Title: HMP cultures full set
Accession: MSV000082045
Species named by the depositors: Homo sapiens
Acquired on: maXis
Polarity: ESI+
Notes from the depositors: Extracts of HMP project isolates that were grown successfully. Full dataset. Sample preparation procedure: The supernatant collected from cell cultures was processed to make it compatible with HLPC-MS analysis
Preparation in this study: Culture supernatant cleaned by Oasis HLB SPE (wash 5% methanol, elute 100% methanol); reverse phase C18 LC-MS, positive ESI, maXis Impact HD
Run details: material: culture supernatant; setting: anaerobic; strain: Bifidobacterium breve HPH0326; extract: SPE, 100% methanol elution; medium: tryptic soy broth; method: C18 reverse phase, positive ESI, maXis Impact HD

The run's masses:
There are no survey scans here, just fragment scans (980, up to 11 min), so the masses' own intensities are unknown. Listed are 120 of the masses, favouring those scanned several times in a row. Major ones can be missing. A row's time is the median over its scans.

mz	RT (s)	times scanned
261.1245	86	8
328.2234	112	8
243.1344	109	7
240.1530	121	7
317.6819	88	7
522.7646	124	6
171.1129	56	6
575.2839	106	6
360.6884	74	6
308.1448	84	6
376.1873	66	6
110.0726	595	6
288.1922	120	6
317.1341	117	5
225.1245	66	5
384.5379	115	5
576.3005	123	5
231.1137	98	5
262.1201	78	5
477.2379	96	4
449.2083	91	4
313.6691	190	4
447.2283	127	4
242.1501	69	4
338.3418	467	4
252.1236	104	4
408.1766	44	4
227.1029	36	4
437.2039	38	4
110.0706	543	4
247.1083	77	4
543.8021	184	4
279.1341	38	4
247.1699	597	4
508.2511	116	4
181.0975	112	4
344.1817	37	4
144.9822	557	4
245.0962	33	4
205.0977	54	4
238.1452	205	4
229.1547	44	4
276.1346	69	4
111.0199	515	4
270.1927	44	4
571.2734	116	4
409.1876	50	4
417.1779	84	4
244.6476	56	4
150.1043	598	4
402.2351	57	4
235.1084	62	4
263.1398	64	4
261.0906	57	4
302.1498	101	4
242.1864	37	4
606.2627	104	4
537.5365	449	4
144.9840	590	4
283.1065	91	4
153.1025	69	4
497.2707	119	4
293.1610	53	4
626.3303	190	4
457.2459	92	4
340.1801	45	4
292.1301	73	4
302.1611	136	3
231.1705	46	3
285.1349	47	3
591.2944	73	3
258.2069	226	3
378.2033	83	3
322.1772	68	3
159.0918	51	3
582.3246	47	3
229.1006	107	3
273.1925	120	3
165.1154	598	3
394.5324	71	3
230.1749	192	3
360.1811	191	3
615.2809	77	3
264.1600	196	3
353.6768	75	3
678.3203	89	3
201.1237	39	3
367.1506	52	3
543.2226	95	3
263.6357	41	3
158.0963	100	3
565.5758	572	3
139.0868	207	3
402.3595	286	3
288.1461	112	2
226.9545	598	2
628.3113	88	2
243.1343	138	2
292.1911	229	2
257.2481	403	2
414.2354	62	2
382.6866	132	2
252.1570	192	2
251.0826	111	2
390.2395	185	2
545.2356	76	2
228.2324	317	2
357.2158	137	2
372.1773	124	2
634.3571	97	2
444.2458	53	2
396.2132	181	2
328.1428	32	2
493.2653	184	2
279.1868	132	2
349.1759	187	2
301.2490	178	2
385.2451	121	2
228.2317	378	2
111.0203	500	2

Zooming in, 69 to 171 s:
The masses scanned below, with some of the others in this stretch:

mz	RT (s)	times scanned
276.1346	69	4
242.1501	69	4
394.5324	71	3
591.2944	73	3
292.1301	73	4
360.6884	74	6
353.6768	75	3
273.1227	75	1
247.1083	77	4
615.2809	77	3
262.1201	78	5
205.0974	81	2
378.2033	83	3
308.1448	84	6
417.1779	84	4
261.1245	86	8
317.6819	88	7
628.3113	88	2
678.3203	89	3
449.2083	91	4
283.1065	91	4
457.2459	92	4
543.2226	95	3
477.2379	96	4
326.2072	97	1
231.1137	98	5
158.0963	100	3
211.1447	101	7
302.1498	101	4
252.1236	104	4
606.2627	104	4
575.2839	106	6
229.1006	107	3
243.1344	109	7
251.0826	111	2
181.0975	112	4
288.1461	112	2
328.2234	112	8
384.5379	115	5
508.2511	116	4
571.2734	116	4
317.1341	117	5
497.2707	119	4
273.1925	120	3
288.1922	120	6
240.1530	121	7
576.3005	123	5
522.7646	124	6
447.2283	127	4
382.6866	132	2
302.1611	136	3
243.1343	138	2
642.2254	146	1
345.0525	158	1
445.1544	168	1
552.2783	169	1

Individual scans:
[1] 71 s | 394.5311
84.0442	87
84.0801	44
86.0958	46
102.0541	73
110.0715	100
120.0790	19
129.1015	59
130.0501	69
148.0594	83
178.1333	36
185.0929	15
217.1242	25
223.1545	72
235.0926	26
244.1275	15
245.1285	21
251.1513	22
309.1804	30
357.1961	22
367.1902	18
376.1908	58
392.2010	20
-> Small ions: 130.0501 C5H8NO3+, 102.0541 C4H8NO2+, 86.0958 C5H12N+, 84.0801 C5H10N+, 84.0442 C4H6NO+. Formula: undetermined. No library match.

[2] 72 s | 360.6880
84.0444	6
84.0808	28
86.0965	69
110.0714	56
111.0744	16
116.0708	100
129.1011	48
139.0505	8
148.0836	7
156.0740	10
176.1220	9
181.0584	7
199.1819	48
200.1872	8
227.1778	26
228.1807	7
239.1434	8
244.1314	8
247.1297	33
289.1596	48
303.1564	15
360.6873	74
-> Small ions: 116.0708 C5H10NO2+, 86.0965 C5H12N+, 84.0808 C5H10N+, 84.0444 C4H6NO+. Formula: undetermined. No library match.

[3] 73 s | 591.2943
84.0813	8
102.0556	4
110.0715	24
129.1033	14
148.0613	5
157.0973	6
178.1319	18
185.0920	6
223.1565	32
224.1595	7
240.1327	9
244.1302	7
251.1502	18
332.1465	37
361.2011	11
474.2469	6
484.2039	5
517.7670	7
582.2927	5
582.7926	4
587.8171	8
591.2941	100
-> Small ions: 129.1033 C6H13N2O+, 102.0556 C4H8NO2+, 84.0813 C5H10N+. Formula: undetermined. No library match.

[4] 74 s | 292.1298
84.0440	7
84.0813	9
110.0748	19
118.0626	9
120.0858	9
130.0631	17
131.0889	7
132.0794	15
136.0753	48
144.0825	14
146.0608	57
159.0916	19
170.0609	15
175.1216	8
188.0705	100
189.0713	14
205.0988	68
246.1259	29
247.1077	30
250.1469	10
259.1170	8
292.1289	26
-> [M+H]+ of C14H17N3O4; probably NC(CO)C(=O)NC(Cc1c[nH]c2ccccc12)C(=O)O or a near isomer. Class: Carboxylic acids and derivatives.
Annotated peaks:
84.0440 C4H6NO+
84.0813 C5H10N+
132.0794 C9H10N+ loss of C5H8N2O4
136.0753 C8H10NO+ loss of C6H8N2O3
146.0608 C9H8NO+ loss of C5H10N2O3
159.0916 C10H11N2+ loss of C4H7NO4
170.0609 C11H8NO+ loss of C3H10N2O3
175.1216 C11H15N2+ loss of C3H3NO4
188.0705 C11H10NO2+ loss of C3H8N2O2
247.1077 C13H15N2O3+ loss of CH3NO
292.1289 C14H18N3O4+ precursor

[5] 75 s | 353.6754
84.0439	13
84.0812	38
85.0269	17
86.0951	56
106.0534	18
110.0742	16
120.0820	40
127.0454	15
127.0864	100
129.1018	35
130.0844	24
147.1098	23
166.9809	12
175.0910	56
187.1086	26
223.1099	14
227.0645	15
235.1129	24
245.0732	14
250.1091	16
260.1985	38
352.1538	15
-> Small ions: 86.0951 C5H12N+, 84.0812 C5H10N+, 84.0439 C4H6NO+. Formula: undetermined. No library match.

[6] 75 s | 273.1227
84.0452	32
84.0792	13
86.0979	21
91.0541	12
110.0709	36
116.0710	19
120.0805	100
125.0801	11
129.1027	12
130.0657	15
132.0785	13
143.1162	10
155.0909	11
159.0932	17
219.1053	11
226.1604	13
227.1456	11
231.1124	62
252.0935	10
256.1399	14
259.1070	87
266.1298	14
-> Tentative composition C15H17N2O3+.
Annotated peaks:
84.0452 C4H6NO+ loss of C11H11NO2
91.0541 C7H7+ loss of C8H10N2O3
116.0710 C5H10NO2+ loss of C10H7NO
120.0805 C8H10N+ loss of C7H7NO3
130.0657 C9H8N+ loss of C6H9NO3
231.1124 C13H15N2O2+ loss of C2H2O
259.1070 C14H15N2O3+ loss of CH2

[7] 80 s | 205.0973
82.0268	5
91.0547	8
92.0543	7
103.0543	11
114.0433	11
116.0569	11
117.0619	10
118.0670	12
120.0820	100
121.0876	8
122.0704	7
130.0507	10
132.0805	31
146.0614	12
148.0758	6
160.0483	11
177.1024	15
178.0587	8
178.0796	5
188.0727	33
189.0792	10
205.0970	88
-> Ion formula C11H13N2O2+; adduct and structure open. This scan alone may not settle the call.

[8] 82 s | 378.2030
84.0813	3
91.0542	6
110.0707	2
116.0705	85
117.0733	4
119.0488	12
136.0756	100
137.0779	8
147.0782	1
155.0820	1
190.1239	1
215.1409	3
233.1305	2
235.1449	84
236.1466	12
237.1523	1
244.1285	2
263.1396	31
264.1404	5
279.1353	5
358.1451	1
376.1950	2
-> Likely formula C19H27N3O5 ([M+H]+, ion C19H28N3O5+). Class: Carboxylic acids and derivatives.
Possible structures for C19H27N3O5 [M+H]+ (probability):
Val-Tyr-Pro, CC(C)C(N)C(=O)NC(Cc1ccc(O)cc1)C(=O)N1CCCC1C(=O)O: 27%
Tyr-Val-Pro, CC(C)C(NC(=O)C(N)Cc1ccc(O)cc1)C(=O)N1CCCC1C(=O)O: 20%
something else: 53%
Annotated peaks:
91.0542 C7H7+
116.0705 C5H10NO2+
119.0488 C8H7O+
136.0756 C8H10NO+
235.1449 C13H19N2O2+ loss of C6H9NO3
263.1396 C14H19N2O3+ loss of C5H9NO2
279.1353 C14H19N2O4+ loss of C5H9NO

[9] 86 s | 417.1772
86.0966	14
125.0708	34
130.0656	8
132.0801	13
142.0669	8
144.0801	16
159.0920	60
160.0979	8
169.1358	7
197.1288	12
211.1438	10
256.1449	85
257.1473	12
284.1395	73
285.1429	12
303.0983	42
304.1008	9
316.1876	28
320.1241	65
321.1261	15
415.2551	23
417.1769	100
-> [M+H]+ of C20H24N4O6; probably O=C(O)CC(NC(=O)C(Cc1c[nH]c2ccccc12)NC(=O)C1CCCN1)C(=O)O or a near isomer.
Annotated peaks:
86.0966 C5H12N+
125.0708 C6H9N2O+
130.0656 C9H8N+
132.0801 C9H10N+
144.0801 C10H10N+
159.0920 C10H11N2+
197.1288 C10H17N2O2+
211.1438 C11H19N2O2+
256.1449 C15H18N3O+ loss of C5H7NO5
284.1395 C16H18N3O2+ loss of C4H7NO4
303.0983 C15H15N2O5+ loss of C5H10N2O
316.1876 C17H24N4O2+•
320.1241 C15H18N3O5+ loss of C5H7NO
417.1769 C20H25N4O6+ precursor

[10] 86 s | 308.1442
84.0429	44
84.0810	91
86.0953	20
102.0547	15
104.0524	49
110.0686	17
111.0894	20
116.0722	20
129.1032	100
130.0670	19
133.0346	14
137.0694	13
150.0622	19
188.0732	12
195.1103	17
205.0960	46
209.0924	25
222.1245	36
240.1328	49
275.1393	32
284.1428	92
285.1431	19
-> Small ions: 129.1032 C6H13N2O+, 102.0547 C4H8NO2+, 86.0953 C5H12N+, 84.0810 C5H10N+. Formula: undetermined. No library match.

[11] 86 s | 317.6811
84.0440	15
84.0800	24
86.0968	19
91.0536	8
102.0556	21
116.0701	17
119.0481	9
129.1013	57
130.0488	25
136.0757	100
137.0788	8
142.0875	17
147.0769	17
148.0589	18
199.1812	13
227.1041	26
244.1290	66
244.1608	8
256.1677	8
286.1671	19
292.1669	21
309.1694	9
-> Small ions: 116.0701 C5H10NO2+, 102.0556 C4H8NO2+, 91.0536 C7H7+, 86.0968 C5H12N+, 84.0800 C5H10N+, 84.0440 C4H6NO+. Formula: undetermined. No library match.

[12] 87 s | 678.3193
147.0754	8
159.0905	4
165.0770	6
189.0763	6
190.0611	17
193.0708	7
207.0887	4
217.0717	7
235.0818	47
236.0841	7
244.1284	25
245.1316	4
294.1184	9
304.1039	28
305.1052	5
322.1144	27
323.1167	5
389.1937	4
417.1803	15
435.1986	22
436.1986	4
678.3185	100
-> Tentative composition C29H44N9O10+.
Annotated peaks:
147.0754 C5H11N2O3+
159.0905 C10H11N2+
165.0770 C7H9N4O+
190.0611 C9H8N3O2+
678.3185 C29H44N9O10+ precursor

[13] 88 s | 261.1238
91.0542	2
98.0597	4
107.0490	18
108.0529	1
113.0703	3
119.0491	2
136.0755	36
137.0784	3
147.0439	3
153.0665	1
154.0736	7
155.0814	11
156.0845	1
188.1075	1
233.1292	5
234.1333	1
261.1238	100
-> cyclo(tyrosyl-prolyl), C14H16N2O3, [M+H]+, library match (level 2). SMILES O=C1C(Cc2ccc(O)cc2)N=C(O)C2CCCN12 Regioisomers cannot be ruled out by MS2.
Annotated peaks:
91.0542 C7H7+ benzyl/tropylium
98.0597 C5H8NO+ loss of C9H9NO2
107.0490 C7H7O+ hydroxybenzyl
113.0703 C5H9N2O+ loss of C9H8O2
119.0491 C8H7O+ loss of C6H10N2O2
136.0755 C8H10NO+ tyrosine immonium
147.0439 C9H7O2+ loss of C5H10N2O
153.0665 C7H9N2O2+ loss of C7H8O
154.0736 C7H10N2O2+•
155.0814 C7H11N2O2+ loss of C7H6O
188.1075 C12H14NO+ loss of C2H3NO2
233.1292 C13H17N2O2+ loss of CO
261.1238 C14H17N2O3+ precursor

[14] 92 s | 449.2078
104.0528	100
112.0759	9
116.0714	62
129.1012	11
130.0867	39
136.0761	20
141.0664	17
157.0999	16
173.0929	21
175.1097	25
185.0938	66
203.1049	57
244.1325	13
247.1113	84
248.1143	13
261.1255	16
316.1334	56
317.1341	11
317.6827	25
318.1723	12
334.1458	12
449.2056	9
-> Tentatively CSCCC(NC(=O)C(NC(=O)C(N)C(C)O)C(C)O)C(=O)N1CCCC1C(=O)O or a related isomer (C18H32N4O7S, [M+H]+).
Annotated peaks:
104.0528 C4H10NS+
112.0759 C6H10NO+
116.0714 C5H10NO2+
129.1012 C6H13N2O+
130.0867 C6H12NO2+
136.0761 C8H10NO+
141.0664 C6H9N2O2+
157.0999 C12H13+
173.0929 C7H13N2O3+
175.1097 C10H13N3+•
185.0938 C11H11N3+•
244.1325 C15H18NO2+
247.1113 C10H19N2O3S+
261.1255 C11H21N2O3S+ loss of C7H12N2O4
316.1334 C13H22N3O4S+ loss of C5H11NO3
318.1723 C15H28NO4S+ loss of C3H5N3O3
449.2056 C18H33N4O7S+ precursor

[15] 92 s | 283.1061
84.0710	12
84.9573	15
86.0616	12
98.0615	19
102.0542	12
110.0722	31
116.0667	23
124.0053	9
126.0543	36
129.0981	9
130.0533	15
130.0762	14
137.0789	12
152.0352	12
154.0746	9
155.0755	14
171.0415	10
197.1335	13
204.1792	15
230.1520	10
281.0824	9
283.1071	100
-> Appears at about the same time as scan 13, and the two masses fit one molecule, C14H16N2O3, as [M+H]+ there and [M+Na]+ here. So this ion is probably C14H16N2NaO3+.

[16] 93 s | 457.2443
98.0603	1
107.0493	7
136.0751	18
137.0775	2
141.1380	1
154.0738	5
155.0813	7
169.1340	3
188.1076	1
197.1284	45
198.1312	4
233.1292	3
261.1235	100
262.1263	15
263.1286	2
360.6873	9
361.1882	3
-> Tentatively Mabetailiamide, CC(C)C1NC(=O)C2CCCN2C(=O)C(Cc2ccc(O)cc2)NC(=O)C2CCCN2C1=O or a related isomer (C24H32N4O5, [M+H]+).
Annotated peaks:
107.0493 C7H7O+
136.0751 C8H10NO+
155.0813 C7H11N2O2+
197.1284 C10H17N2O2+
261.1235 C14H17N2O3+ loss of C10H16N2O2

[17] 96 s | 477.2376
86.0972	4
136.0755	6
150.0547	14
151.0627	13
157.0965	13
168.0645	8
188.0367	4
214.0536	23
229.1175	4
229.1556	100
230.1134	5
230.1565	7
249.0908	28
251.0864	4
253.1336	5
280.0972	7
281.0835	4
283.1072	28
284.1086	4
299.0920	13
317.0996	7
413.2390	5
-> Likely formula C20H36N4O7S ([M+H]+, ion C20H37N4O7S+).
Annotated peaks:
136.0755 C8H10NO+
150.0547 C8H8NO2+
151.0627 C8H9NO2+•
157.0965 C7H13N2O2+
168.0645 C8H10NO3+
214.0536 C9H12NO3S+
229.1556 C11H21N2O3+
230.1134 C9H16N3O4+
283.1072 C8H19N4O5S+ loss of C12H18O2
299.0920 C9H19N2O7S+ loss of C11H18N2
413.2390 C19H33N4O6+ loss of CH4OS

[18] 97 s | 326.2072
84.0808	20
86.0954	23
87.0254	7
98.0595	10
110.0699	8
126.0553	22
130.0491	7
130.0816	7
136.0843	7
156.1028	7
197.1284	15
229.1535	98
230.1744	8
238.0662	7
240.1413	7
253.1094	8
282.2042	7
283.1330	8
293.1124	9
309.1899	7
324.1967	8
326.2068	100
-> Tentative composition C16H28N3O4+.
Possible structures for C16H27N3O4 [M+H]+ (probability):
Pro-Pro-Ile, CCC(C)C(NC(=O)C1CCCN1C(=O)C1CCCN1)C(=O)O: 18%
Pro-Pro-Leu, CC(C)CC(NC(=O)C1CCCN1C(=O)C1CCCN1)C(=O)O: 10%
CC(C)C(NC(=O)C1CCN(C(=O)C2CCCN2)CC1)C(=O)O: 8%
something else: 64%
Annotated peaks:
84.0808 C5H10N+
86.0954 C5H12N+
98.0595 C5H8NO+
110.0699 C5H8N3+
126.0553 C6H8NO2+
130.0491 C5H8NO3+ loss of C11H20N2O
156.1028 C8H14NO2+ loss of C8H14N2O2
197.1284 C10H17N2O2+ loss of C6H11NO2
229.1535 C11H21N2O3+ loss of C5H7NO
230.1744 C12H24NO3+ loss of C4H4N2O
326.2068 C16H28N3O4+ precursor

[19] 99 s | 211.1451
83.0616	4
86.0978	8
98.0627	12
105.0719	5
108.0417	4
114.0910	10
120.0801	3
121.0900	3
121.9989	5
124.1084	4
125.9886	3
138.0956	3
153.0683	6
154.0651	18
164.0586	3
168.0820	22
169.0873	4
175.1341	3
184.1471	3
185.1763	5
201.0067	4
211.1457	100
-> Ion formula C11H19N2O2+; adduct and structure open. This scan alone may not settle the call.

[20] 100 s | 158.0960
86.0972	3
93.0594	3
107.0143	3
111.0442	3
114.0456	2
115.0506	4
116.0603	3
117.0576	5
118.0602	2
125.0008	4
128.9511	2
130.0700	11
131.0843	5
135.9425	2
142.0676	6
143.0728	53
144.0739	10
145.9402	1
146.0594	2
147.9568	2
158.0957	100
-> Likely formula C11H11N ([M+H]+, ion C11H12N+). This scan alone may not settle the call.
Annotated peaks:
131.0843 C10H11+ loss of HCN
143.0728 C10H9N+•
158.0957 C11H12N+ precursor

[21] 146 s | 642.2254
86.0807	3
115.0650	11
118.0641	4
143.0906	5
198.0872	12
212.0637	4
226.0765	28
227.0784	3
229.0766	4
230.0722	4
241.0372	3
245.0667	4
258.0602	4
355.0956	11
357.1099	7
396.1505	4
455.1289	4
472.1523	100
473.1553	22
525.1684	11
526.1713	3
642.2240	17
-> Formula: undetermined. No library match.

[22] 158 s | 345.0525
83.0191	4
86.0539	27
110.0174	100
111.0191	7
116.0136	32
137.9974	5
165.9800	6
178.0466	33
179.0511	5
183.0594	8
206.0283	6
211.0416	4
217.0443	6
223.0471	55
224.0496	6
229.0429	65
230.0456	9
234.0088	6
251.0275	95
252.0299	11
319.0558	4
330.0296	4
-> Formula candidates: C16H13N2O5S+ 0.09. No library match.

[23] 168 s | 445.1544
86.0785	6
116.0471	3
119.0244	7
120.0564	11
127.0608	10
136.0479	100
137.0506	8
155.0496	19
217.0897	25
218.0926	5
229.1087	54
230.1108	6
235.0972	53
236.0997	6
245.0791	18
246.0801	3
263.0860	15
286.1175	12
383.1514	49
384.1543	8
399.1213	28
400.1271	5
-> Formula candidates: C21H25N4O5S+ 0.22. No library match.

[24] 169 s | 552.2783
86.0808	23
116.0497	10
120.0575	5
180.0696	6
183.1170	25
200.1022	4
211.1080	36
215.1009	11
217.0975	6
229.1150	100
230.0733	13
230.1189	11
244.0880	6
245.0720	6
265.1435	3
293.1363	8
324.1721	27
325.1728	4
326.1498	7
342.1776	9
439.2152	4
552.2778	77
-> Tentative composition C27H39N5NaO6+. Another ion of the same compound would help confirm this.
Annotated peaks:
116.0497 C8H6N+
183.1170 C14H15+
200.1022 C8H14N3O3+
230.0733 C6H13N3NaO5+
245.0720 C16H9N2O+
552.2778 C27H39N5NaO6+ precursor

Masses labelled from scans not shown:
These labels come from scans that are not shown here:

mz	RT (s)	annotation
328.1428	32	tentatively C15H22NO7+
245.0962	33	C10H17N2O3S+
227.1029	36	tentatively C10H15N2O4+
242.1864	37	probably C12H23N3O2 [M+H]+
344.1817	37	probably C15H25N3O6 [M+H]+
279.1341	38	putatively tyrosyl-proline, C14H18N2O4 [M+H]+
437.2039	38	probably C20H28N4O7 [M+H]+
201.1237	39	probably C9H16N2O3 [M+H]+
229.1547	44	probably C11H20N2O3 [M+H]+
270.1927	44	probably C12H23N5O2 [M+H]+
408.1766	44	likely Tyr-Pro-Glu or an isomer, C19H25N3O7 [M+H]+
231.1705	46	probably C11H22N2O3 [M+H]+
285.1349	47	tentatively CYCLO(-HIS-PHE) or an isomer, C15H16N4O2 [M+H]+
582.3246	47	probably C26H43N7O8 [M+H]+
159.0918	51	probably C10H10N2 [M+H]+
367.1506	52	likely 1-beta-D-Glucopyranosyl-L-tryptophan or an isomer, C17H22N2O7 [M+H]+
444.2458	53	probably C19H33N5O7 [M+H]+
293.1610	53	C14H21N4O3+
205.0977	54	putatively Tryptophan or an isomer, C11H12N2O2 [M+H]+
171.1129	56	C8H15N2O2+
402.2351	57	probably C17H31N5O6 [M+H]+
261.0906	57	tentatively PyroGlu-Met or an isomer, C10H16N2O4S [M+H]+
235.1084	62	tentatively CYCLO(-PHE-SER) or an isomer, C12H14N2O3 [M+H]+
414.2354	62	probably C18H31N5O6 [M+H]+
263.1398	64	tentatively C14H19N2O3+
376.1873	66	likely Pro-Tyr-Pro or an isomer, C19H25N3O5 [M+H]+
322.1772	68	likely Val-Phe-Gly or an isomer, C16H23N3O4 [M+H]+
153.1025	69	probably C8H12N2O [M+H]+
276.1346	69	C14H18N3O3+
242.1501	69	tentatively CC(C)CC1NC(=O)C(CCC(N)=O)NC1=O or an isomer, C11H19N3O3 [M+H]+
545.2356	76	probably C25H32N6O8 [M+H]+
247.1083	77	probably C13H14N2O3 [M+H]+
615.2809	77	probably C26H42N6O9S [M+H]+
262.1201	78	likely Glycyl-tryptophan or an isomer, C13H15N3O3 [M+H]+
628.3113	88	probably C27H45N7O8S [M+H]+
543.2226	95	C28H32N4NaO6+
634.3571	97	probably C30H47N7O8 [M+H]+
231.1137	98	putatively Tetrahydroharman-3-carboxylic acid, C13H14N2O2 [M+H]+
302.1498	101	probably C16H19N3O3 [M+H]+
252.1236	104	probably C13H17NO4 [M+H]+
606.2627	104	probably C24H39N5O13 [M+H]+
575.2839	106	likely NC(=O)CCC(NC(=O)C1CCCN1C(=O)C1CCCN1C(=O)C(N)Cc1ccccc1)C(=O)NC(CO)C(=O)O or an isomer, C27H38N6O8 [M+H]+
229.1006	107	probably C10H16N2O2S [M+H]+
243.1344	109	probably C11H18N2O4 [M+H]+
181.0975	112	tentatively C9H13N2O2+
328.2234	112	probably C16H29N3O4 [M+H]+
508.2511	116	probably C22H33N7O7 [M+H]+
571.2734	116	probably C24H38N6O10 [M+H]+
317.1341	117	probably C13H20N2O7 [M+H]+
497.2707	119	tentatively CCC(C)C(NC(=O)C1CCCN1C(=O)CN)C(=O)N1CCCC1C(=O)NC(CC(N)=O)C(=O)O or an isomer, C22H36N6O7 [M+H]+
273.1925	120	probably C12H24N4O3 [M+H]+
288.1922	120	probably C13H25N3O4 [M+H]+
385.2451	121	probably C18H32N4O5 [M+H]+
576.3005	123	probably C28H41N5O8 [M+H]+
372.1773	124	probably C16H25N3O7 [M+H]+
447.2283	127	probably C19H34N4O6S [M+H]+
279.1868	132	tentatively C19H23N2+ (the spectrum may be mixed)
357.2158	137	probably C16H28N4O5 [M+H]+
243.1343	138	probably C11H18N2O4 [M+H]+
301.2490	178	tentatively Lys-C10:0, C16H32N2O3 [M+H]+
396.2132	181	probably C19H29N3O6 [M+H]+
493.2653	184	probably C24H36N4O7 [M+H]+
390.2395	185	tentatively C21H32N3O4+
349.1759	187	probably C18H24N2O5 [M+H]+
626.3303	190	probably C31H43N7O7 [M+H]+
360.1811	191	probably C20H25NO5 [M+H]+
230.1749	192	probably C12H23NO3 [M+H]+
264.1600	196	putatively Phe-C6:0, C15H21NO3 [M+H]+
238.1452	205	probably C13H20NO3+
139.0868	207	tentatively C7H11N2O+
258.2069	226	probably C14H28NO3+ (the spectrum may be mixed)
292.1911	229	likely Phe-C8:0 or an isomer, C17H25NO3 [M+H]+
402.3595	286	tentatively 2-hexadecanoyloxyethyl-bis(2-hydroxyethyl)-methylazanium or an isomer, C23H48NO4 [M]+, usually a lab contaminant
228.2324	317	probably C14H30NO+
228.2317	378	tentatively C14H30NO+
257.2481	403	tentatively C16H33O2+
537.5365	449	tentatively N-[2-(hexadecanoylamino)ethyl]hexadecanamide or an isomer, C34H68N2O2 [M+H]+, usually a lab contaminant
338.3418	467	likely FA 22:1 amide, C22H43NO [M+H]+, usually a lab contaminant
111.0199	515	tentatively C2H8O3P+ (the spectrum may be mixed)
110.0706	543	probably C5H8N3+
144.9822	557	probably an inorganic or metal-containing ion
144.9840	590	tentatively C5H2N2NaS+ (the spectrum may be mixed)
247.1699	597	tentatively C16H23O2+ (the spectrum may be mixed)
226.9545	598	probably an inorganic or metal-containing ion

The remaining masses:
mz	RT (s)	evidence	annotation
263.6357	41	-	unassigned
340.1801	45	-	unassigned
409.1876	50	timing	probably [2M+H]+ of the molecule that gives 205.0977 (putatively Tryptophan or an isomer)
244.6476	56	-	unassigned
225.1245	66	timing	probably [M+H-NH3]+ of the molecule that gives 242.1501 (tentatively CC(C)CC1NC(=O)C(CCC(N)=O)NC1=O or an isomer)
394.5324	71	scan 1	unassigned
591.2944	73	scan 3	unassigned
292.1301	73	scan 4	likely NC(CO)C(=O)NC(Cc1c[nH]c2ccccc12)C(=O)O or an isomer, C14H17N3O4 [M+H]+
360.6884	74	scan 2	unassigned
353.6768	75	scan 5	unassigned
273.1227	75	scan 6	tentatively C15H17N2O3+
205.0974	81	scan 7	probably C11H13N2O2+
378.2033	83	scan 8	probably C19H27N3O5 [M+H]+
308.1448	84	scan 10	unassigned
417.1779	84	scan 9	likely O=C(O)CC(NC(=O)C(Cc1c[nH]c2ccccc12)NC(=O)C1CCCN1)C(=O)O or an isomer, C20H24N4O6 [M+H]+
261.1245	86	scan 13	putatively cyclo(tyrosyl-prolyl), C14H16N2O3 [M+H]+
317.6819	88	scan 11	unassigned
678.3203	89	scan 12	tentatively C29H44N9O10+
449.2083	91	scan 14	tentatively CSCCC(NC(=O)C(NC(=O)C(N)C(C)O)C(C)O)C(=O)N1CCCC1C(=O)O or an isomer, C18H32N4O7S [M+H]+
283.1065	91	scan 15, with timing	probably [M+Na]+ of the molecule that gives 261.1245 (putatively cyclo(tyrosyl-prolyl))
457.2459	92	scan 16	tentatively Mabetailiamide or an isomer, C24H32N4O5 [M+H]+
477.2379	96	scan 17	probably C20H36N4O7S [M+H]+
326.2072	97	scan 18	tentatively C16H28N3O4+
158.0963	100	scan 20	probably C11H11N [M+H]+
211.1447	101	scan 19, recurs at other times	probably C11H19N2O2+ (perhaps background, or a peak's tail)
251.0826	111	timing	probably [M+Na]+ of the molecule that gives 229.1006 (C10H16N2O2S)
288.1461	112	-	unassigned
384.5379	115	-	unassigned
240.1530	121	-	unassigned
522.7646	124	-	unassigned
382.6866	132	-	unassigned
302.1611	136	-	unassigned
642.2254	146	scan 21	unassigned
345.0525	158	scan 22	unassigned
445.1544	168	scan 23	unassigned
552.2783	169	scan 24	tentatively C27H39N5NaO6+
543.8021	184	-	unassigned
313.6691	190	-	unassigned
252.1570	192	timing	probably [M+Na]+ of the molecule that gives 230.1749 (C12H23NO3)
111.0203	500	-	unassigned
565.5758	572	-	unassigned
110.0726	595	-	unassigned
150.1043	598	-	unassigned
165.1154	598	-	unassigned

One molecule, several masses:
- At 54 s, 2 masses probably come from one molecule, putatively Tryptophan or an isomer (C11H12N2O2): 205.0977 [M+H]+ and 409.1876 [2M+H]+.
- At 69 s, 2 masses probably come from one molecule, tentatively CC(C)CC1NC(=O)C(CCC(N)=O)NC1=O or an isomer (C11H19N3O3): 242.1501 [M+H]+ and 225.1245 [M+H-NH3]+.
- At 86 s, 2 masses probably come from one molecule, putatively cyclo(tyrosyl-prolyl) (C14H16N2O3): 261.1245 [M+H]+ and 283.1065 [M+Na]+.
- At 107 s, 2 masses probably come from one molecule, C10H16N2O2S: 229.1006 [M+H]+ and 251.0826 [M+Na]+.
- At 192 s, 2 masses probably come from one molecule, C12H23NO3: 230.1749 [M+H]+ and 252.1570 [M+Na]+.